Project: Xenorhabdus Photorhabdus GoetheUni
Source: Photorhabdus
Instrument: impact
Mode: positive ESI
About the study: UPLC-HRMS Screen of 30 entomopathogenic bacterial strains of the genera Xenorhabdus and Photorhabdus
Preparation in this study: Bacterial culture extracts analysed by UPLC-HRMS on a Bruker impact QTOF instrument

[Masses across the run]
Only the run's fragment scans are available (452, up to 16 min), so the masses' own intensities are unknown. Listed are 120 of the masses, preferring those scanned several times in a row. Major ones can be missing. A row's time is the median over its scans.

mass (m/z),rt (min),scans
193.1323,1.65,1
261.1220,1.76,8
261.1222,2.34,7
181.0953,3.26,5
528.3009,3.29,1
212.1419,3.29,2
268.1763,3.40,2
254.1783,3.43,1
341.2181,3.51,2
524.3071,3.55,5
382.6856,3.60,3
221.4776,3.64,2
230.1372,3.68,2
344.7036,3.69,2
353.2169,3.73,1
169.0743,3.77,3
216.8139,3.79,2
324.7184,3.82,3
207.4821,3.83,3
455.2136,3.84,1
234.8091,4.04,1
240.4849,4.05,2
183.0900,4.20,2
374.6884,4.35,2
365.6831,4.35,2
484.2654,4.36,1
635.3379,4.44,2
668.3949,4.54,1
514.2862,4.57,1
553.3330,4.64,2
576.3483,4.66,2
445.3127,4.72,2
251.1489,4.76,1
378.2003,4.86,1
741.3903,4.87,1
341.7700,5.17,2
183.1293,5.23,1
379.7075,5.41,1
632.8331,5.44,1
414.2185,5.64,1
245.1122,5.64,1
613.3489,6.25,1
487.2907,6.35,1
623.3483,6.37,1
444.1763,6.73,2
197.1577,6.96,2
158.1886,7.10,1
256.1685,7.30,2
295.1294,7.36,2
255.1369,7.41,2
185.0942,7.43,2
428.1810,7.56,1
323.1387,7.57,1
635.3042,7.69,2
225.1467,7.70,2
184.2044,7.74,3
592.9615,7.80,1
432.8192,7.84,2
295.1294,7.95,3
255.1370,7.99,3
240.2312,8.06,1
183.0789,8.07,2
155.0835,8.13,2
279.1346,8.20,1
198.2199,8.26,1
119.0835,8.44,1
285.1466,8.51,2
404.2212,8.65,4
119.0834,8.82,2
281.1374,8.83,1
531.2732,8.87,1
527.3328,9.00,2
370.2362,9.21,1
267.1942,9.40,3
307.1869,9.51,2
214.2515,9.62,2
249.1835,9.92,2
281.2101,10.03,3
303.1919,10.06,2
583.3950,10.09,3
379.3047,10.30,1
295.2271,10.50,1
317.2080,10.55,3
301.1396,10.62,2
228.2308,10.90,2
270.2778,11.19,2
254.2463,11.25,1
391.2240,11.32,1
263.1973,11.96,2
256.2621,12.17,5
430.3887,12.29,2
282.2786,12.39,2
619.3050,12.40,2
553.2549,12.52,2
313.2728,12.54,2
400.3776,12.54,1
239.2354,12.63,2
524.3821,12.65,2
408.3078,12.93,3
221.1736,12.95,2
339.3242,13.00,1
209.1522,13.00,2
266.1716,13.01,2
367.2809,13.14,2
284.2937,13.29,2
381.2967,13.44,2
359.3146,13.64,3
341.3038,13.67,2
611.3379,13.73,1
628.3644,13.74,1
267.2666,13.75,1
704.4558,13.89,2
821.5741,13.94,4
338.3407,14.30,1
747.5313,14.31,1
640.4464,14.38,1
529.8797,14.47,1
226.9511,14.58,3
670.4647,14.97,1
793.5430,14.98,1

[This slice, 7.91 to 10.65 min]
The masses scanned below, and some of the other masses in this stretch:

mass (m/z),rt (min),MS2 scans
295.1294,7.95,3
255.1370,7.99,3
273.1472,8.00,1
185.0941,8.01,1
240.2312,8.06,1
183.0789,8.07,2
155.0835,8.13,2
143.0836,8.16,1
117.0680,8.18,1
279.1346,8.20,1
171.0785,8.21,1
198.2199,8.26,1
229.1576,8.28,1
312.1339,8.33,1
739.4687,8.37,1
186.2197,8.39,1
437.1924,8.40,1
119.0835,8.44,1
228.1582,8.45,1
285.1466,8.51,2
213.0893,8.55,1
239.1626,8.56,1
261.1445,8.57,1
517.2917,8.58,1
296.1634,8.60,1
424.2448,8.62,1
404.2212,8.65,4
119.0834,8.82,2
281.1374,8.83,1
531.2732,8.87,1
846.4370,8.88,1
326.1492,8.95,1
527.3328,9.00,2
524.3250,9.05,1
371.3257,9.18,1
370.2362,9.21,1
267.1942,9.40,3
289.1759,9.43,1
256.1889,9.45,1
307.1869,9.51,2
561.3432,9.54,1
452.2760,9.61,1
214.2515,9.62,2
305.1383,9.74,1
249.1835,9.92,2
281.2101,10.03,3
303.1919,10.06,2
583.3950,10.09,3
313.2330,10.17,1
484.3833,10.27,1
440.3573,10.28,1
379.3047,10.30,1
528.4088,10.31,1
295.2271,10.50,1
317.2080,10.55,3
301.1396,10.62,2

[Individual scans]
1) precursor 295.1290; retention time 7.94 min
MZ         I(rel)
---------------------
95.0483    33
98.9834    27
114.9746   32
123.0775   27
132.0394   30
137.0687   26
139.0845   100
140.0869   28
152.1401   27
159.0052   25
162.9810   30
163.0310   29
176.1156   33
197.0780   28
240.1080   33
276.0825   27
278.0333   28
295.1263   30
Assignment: Composition C17H20NaO3+; not identified further. This ion alone may not settle the call. Some main peaks are unassigned, so the spectrum may be mixed.

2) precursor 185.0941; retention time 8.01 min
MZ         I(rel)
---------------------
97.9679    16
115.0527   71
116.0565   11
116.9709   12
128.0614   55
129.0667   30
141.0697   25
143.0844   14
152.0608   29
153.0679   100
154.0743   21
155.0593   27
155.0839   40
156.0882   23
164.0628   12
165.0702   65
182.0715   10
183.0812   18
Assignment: Ion formula probably C13H13O+.
Peak assignments: 115.0527 = C9H7+ (loss of C4H6O) | 141.0697 = C11H9+ (loss of C2H4O) | 143.0844 = C11H11+ (loss of C2H2O) | 153.0679 = C12H9+ (loss of CH4O) | 155.0839 = C12H11+ (loss of CH2O)

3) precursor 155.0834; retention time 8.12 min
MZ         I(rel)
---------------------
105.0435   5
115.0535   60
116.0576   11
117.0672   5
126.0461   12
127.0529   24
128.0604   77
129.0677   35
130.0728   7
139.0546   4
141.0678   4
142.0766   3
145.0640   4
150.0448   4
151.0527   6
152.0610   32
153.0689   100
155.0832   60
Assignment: Composition C12H11+; not identified further.
Peak assignments: 115.0535 = C9H7+ (loss of C3H4) | 117.0672 = C9H9+ (loss of C3H2) | 127.0529 = C10H7+ (loss of C2H4) | 129.0677 = C10H9+ (loss of C2H2) | 139.0546 = C11H7+ (loss of CH4) | 155.0832 = C12H11+ (precursor)

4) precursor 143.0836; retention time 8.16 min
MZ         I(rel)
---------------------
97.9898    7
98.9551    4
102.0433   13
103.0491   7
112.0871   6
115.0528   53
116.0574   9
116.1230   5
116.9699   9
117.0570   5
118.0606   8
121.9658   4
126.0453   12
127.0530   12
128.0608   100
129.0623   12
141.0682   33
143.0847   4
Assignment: Neutral losses: C2H4 to 115.0528. Tentative formulas, best first: C11H11+ 0.52. Assuming C11H11+: assigned product ions: 127.0530 C10H7+, 115.0528 C9H7+.

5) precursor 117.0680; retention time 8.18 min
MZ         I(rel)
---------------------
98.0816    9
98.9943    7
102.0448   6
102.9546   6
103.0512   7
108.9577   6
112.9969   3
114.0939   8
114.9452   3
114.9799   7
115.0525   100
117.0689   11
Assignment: Tentative formulas, best first: C9H9+ 0.71.

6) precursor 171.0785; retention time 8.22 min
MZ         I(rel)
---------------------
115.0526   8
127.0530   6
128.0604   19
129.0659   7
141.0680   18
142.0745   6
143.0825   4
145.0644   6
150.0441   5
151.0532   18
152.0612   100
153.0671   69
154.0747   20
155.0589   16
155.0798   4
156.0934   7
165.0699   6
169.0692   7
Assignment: Ion formula probably C12H11O+. This spectrum alone may not be enough to confirm it.
Peak assignments: 115.0526 = C9H7+ (loss of C3H4O) | 127.0530 = C10H7+ (loss of C2H4O) | 141.0680 = C11H9+ (loss of CH2O) | 145.0644 = C10H9O+ (loss of C2H2) | 153.0671 = C12H9+ (loss of H2O)

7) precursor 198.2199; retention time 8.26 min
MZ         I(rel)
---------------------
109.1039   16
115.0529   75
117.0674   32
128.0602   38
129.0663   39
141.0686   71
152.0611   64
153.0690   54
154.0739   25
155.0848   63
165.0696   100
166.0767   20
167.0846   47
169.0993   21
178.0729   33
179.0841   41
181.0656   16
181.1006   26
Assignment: Ion formula probably C13H28N+. This scan alone may not settle the call. Some main peaks are unassigned, so the spectrum may be mixed.

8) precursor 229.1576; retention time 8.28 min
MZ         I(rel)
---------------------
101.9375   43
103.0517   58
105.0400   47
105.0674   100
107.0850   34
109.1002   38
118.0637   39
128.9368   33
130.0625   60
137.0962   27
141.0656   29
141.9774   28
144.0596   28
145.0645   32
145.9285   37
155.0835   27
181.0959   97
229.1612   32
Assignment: Small ions: 107.0850 C8H11+.

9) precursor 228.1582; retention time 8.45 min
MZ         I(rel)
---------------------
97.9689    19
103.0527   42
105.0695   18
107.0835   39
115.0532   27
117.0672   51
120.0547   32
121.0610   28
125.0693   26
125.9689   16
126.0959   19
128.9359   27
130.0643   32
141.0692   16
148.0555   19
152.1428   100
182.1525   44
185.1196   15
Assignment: Ion formula probably C12H22NO3+.
Peak assignments: 103.0527 = C8H7+ | 105.0695 = C8H9+ | 107.0835 = C8H11+ | 115.0532 = C9H7+ | 117.0672 = C9H9+ | 130.0643 = C9H8N+ | 152.1428 = C10H18N+ (loss of C2H4O3) | 182.1525 = C11H20NO+ (loss of CH2O2)

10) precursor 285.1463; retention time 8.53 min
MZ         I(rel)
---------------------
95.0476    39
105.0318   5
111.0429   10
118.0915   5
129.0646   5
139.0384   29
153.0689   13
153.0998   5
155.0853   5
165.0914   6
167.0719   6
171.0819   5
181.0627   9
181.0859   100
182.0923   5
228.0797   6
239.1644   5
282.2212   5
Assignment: Ion formula probably C18H21O3+. This scan alone may not settle the call.
Peak assignments: 95.0476 = C6H7O+ | 105.0318 = C7H5O+ | 111.0429 = C6H7O2+ | 139.0384 = C7H7O3+ | 153.0689 = C12H9+ | 155.0853 = C12H11+ | 181.0627 = C13H9O+ | 181.0859 = C10H13O3+

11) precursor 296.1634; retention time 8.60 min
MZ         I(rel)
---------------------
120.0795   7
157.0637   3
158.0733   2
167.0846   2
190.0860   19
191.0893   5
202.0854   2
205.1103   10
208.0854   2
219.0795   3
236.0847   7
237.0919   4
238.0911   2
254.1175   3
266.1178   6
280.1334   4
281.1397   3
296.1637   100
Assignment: Likely formula C19H21NO2 ([M+H]+, ion C19H22NO2+).
Peak assignments: 120.0795 = C8H10N+ | 157.0637 = C11H9O+ | 167.0846 = C13H11+ | 190.0860 = C11H12NO2+ | 202.0854 = C12H12NO2+ (loss of C7H10) | 219.0795 = C16H11O+ | 254.1175 = C16H16NO2+ (loss of C3H6) | 266.1178 = C17H16NO2+ (loss of C2H6) | 280.1334 = C18H18NO2+ (loss of CH4) | 296.1637 = C19H22NO2+ (precursor)

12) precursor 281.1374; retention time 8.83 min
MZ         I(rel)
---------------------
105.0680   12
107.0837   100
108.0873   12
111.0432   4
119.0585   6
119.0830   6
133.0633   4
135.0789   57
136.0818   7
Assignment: Composition C15H21O5+; not identified further.
Chance of each structure: C=CC1=CC=C(C2OCC3OC(O)CC(O)C3O2)CC1 as [M+H]+: 0.06 | Cc1ccc(C2OC(CO)C(O)C(C(O)CO)O2)cc1C as [M+H-H2O]+: 0.04 | other: 0.90
Peak assignments: 105.0680 = C8H9+ | 107.0837 = C8H11+ | 119.0830 = C9H11+ | 133.0633 = C9H9O+ | 135.0789 = C9H11O+

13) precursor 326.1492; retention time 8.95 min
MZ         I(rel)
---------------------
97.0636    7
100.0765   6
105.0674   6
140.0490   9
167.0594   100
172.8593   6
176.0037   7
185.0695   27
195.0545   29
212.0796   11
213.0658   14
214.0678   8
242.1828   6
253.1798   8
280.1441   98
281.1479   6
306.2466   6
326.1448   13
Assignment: Likely formula C18H19N3O3 ([M+H]+, ion C18H20N3O3+).
Chance of each structure for C18H19N3O3 [M+H]+: CCC(C)C(NC(=O)c1cc2c(cn1)[nH]c1ccccc12)C(=O)O: 0.12 | CCC(C)C(NC(=O)c1nccc2c1[nH]c1ccccc12)C(=O)O (in silico): 0.09 | CC(C)CC(NC(=O)c1cc2c(cn1)[nH]c1ccccc12)C(=O)O: 0.05 | other: 0.74
Peak assignments: 97.0636 = C6H9O+ | 100.0765 = C5H10NO+ | 105.0674 = C8H9+ | 140.0490 = C10H6N+ | 167.0594 = C11H7N2+ | 185.0695 = C11H9N2O+ | 195.0545 = C12H7N2O+ | 212.0796 = C12H10N3O+ | 280.1441 = C17H18N3O+ (loss of CH2O2) | 326.1448 = C18H20N3O3+ (precursor)

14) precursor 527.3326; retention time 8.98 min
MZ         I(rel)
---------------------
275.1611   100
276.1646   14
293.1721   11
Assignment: Composition C30H48NaO6+; not identified further.

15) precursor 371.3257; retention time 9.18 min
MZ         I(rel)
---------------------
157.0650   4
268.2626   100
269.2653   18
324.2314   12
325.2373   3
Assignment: Ion formula probably C21H43N2O3+.
Peak assignments: 268.2626 = C17H34NO+

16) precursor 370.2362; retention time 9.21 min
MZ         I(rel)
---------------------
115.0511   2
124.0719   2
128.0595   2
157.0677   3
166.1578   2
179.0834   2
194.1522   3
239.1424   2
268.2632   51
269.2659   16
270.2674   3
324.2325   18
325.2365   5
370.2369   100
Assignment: Tentative formulas, best first: C20H36NO3S+ 0.12.

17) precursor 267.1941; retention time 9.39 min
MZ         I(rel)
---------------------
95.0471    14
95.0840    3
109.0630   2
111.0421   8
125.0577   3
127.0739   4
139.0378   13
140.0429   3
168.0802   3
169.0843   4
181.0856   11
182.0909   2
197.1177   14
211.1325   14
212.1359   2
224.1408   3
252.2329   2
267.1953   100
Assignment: Likely formula C16H26O3 ([M+H]+, ion C16H27O3+). Likely class: Pyrans.
Peak assignments: 95.0471 = C6H7O+ | 95.0840 = C7H11+ | 109.0630 = C7H9O+ | 111.0421 = C6H7O2+ | 125.0577 = C7H9O2+ | 127.0739 = C7H11O2+ | 139.0378 = C7H7O3+ | 169.0843 = C9H13O3+ (loss of C7H14) | 181.0856 = C10H13O3+ (loss of C6H14) | 211.1325 = C12H19O3+ (loss of C4H8) | 267.1953 = C16H27O3+ (precursor)

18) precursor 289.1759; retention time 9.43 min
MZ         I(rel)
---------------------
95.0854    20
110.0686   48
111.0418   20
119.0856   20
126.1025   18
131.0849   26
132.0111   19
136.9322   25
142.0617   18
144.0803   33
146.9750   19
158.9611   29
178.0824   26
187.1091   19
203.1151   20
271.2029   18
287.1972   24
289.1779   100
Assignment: Appears at about the same time as scan 17, and together they fit one molecule, C16H26O3, as [M+H]+ there and [M+Na]+ here. The ion is then C16H26NaO3+.

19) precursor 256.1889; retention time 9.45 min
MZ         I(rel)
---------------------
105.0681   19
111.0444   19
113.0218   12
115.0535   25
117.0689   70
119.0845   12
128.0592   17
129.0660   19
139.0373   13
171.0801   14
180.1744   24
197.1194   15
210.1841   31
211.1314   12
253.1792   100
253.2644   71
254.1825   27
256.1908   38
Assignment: Neutral losses: C2H7N to 211.1314, CH2O2 to 210.1841.

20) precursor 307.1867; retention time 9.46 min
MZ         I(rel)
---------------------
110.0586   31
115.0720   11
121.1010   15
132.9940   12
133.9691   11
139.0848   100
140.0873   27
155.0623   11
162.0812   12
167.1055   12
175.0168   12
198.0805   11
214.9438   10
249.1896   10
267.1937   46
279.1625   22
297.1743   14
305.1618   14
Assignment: Small ions: 121.1010 C9H13+.

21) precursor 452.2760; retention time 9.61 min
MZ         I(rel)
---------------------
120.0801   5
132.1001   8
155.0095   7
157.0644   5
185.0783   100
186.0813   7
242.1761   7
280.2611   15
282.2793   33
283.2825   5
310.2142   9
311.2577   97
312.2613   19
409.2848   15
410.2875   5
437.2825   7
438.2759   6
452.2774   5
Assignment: Lipid: LPE 16:1 (C21H42NO7P, [M+H]+).
Peak assignments: 120.0801 = C8H10N+ | 132.1001 = C6H14NO2+ | 157.0644 = C11H9O+ | 185.0783 = C9H13O4+ | 280.2611 = C18H34NO+ | 282.2793 = C18H36NO+ | 310.2142 = C14H33NO4P+ | 311.2577 = C19H35O3+ | 452.2774 = C21H43NO7P+ (precursor)

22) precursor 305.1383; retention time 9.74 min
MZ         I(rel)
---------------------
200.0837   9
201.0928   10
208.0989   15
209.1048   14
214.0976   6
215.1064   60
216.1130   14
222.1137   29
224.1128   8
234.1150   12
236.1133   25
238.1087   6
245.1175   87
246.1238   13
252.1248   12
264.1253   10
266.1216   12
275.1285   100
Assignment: Reads as calcium adduct ion (CaC12H24N3O2Na+).

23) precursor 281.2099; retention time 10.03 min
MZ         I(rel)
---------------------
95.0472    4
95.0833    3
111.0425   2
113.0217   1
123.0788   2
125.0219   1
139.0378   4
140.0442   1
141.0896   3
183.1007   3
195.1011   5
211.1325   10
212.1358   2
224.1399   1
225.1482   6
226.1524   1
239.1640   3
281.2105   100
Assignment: Likely formula C17H28O3 ([M+H]+, ion C17H29O3+). Likely class: Pyrans.
Chance of each structure for C17H28O3 [M+H]+: Photopyrone C, CCCCCCCCc1c(O)cc(CC(C)C)oc1=O: 0.14 | CCCCCCCc1c(O)cc(CCCCC)oc1=O (in silico): 0.06 | other: 0.80
Peak assignments: 95.0472 = C6H7O+ | 95.0833 = C7H11+ | 111.0425 = C6H7O2+ | 113.0217 = C5H5O3+ | 123.0788 = C8H11O+ | 125.0219 = C6H5O3+ | 139.0378 = C7H7O3+ | 141.0896 = C8H13O2+ | 183.1007 = C10H15O3+ (loss of C7H14) | 195.1011 = C11H15O3+ (loss of C6H14) | 211.1325 = C12H19O3+ (loss of C5H10) | 225.1482 = C13H21O3+ (loss of C4H8) | 239.1640 = C14H23O3+ (loss of C3H6) | 281.2105 = C17H29O3+ (precursor)

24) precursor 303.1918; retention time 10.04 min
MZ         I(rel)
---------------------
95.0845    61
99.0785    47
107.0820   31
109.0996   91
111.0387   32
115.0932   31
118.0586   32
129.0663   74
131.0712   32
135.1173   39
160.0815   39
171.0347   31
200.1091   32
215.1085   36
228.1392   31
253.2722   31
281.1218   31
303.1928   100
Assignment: Elutes with scan 23, and the two masses fit one molecule, C17H28O3, as [M+H]+ there and [M+Na]+ here. That would make the ion C17H28NaO3+.

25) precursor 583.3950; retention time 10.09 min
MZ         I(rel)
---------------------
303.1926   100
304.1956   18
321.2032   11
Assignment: Appears at about the same time as scan 23, and the two masses fit one molecule, C17H28O3, as [M+H]+ there and [2M+Na]+ here. That would make the ion C34H56NaO6+.

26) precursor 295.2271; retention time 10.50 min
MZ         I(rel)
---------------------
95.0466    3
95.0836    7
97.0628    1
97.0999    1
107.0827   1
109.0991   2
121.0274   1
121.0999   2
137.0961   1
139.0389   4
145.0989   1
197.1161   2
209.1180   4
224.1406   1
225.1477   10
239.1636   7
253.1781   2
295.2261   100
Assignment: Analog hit: Photopyrone B | CC(C)CCCCc1c(O)cc(CC(C)C)oc1=O | [M+H]+ | delta +28.0313 | +C2H4. Ion C18H31O3+, neutral C18H30O3. Treat the relationship as a lead only.
Peak assignments: 95.0466 = C6H7O+ | 95.0836 = C7H11+ | 97.0628 = C6H9O+ | 107.0827 = C8H11+ | 109.0991 = C8H13+ | 121.0274 = C7H5O2+ | 137.0961 = C9H13O+ | 139.0389 = C7H7O3+ | 197.1161 = C11H17O3+ (loss of C7H14) | 225.1477 = C13H21O3+ (loss of C5H10) | 239.1636 = C14H23O3+ (loss of C4H8) | 253.1781 = C15H25O3+ (loss of C3H6) | 295.2261 = C18H31O3+ (precursor)

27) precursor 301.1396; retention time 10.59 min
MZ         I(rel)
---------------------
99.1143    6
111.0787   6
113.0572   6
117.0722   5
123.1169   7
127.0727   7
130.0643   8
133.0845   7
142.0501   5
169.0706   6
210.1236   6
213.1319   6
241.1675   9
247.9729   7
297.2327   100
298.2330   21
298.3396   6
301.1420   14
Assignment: Small ions: 130.0643 C9H8N+, 123.1169 C9H15+, 99.1143 C7H15+.

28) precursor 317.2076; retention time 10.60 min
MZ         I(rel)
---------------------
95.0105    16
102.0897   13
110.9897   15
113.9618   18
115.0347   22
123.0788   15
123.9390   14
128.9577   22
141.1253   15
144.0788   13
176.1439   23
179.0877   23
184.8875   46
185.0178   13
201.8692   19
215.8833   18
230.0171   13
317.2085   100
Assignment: Elutes with scan 26, and the two masses fit one molecule, C18H30O3, as [M+H]+ there and [M+Na]+ here. That would make the ion C18H30NaO3+.

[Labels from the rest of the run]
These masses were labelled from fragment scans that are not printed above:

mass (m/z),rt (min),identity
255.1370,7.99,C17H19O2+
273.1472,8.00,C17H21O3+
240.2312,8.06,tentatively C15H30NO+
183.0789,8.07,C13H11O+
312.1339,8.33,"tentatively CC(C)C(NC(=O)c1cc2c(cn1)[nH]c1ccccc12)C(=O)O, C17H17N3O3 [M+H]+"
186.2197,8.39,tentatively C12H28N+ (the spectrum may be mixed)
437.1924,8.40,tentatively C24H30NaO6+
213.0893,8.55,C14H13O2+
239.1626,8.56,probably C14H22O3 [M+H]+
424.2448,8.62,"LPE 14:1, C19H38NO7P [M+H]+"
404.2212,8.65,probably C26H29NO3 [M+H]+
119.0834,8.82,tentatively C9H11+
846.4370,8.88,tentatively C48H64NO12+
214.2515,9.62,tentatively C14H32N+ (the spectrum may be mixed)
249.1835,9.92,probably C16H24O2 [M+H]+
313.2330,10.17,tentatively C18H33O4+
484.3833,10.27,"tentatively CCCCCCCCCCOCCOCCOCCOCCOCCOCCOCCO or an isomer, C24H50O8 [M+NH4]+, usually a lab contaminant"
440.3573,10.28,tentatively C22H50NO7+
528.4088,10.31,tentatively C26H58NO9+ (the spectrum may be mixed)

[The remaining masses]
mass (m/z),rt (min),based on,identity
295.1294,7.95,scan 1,probably C17H20NaO3+ (the spectrum may be mixed)
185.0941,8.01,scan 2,tentatively C13H13O+
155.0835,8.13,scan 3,C12H11+
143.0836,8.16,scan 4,unknown
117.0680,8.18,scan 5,unknown
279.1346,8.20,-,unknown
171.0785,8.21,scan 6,tentatively C12H11O+
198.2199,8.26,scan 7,tentatively C13H28N+ (the spectrum may be mixed)
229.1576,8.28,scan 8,unknown
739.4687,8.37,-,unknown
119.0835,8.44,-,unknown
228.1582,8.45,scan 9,tentatively C12H22NO3+
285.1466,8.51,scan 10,tentatively C18H21O3+
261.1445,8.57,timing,probably [M+Na]+ of the molecule that gives 239.1626 (C14H22O3)
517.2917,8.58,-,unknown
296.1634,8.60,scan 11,probably C19H21NO2 [M+H]+
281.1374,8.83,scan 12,C15H21O5+
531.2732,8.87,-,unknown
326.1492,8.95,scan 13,probably C18H19N3O3 [M+H]+
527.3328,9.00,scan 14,C30H48NaO6+
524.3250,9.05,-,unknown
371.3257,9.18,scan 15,tentatively C21H43N2O3+
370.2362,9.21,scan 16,unknown
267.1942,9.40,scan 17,probably C16H26O3 [M+H]+
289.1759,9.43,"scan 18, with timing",probably [M+Na]+ of the molecule that gives 267.1942 (C16H26O3)
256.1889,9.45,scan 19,unknown
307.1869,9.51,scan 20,unknown
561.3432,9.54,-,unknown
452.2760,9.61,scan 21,"LPE 16:1, C21H42NO7P [M+H]+"
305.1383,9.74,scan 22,probably a calcium adduct ion
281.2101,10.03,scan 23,probably C17H28O3 [M+H]+
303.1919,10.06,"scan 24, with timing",probably [M+Na]+ of the molecule that gives 281.2101 (C17H28O3)
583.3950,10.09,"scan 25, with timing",probably [2M+Na]+ of the molecule that gives 281.2101 (C17H28O3)
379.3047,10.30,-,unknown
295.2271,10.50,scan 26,probably C18H30O3 [M+H]+
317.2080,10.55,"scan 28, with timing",probably [M+Na]+ of the molecule that gives 295.2271 (C18H30O3)
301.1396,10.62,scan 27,unknown

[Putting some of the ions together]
- At 8.56 min, 2 masses probably come from one molecule, C14H22O3: 239.1626 [M+H]+ and 261.1445 [M+Na]+.
- At 9.40 min, 2 masses probably come from one molecule, C16H26O3: 267.1942 [M+H]+ and 289.1759 [M+Na]+.
- At 10.03 min, 3 masses probably come from one molecule, C17H28O3: 281.2101 [M+H]+, 303.1919 [M+Na]+ and 583.3950 [2M+Na]+.
- At 10.50 min, 2 masses probably come from one molecule, C18H30O3: 295.2271 [M+H]+ and 317.2080 [M+Na]+.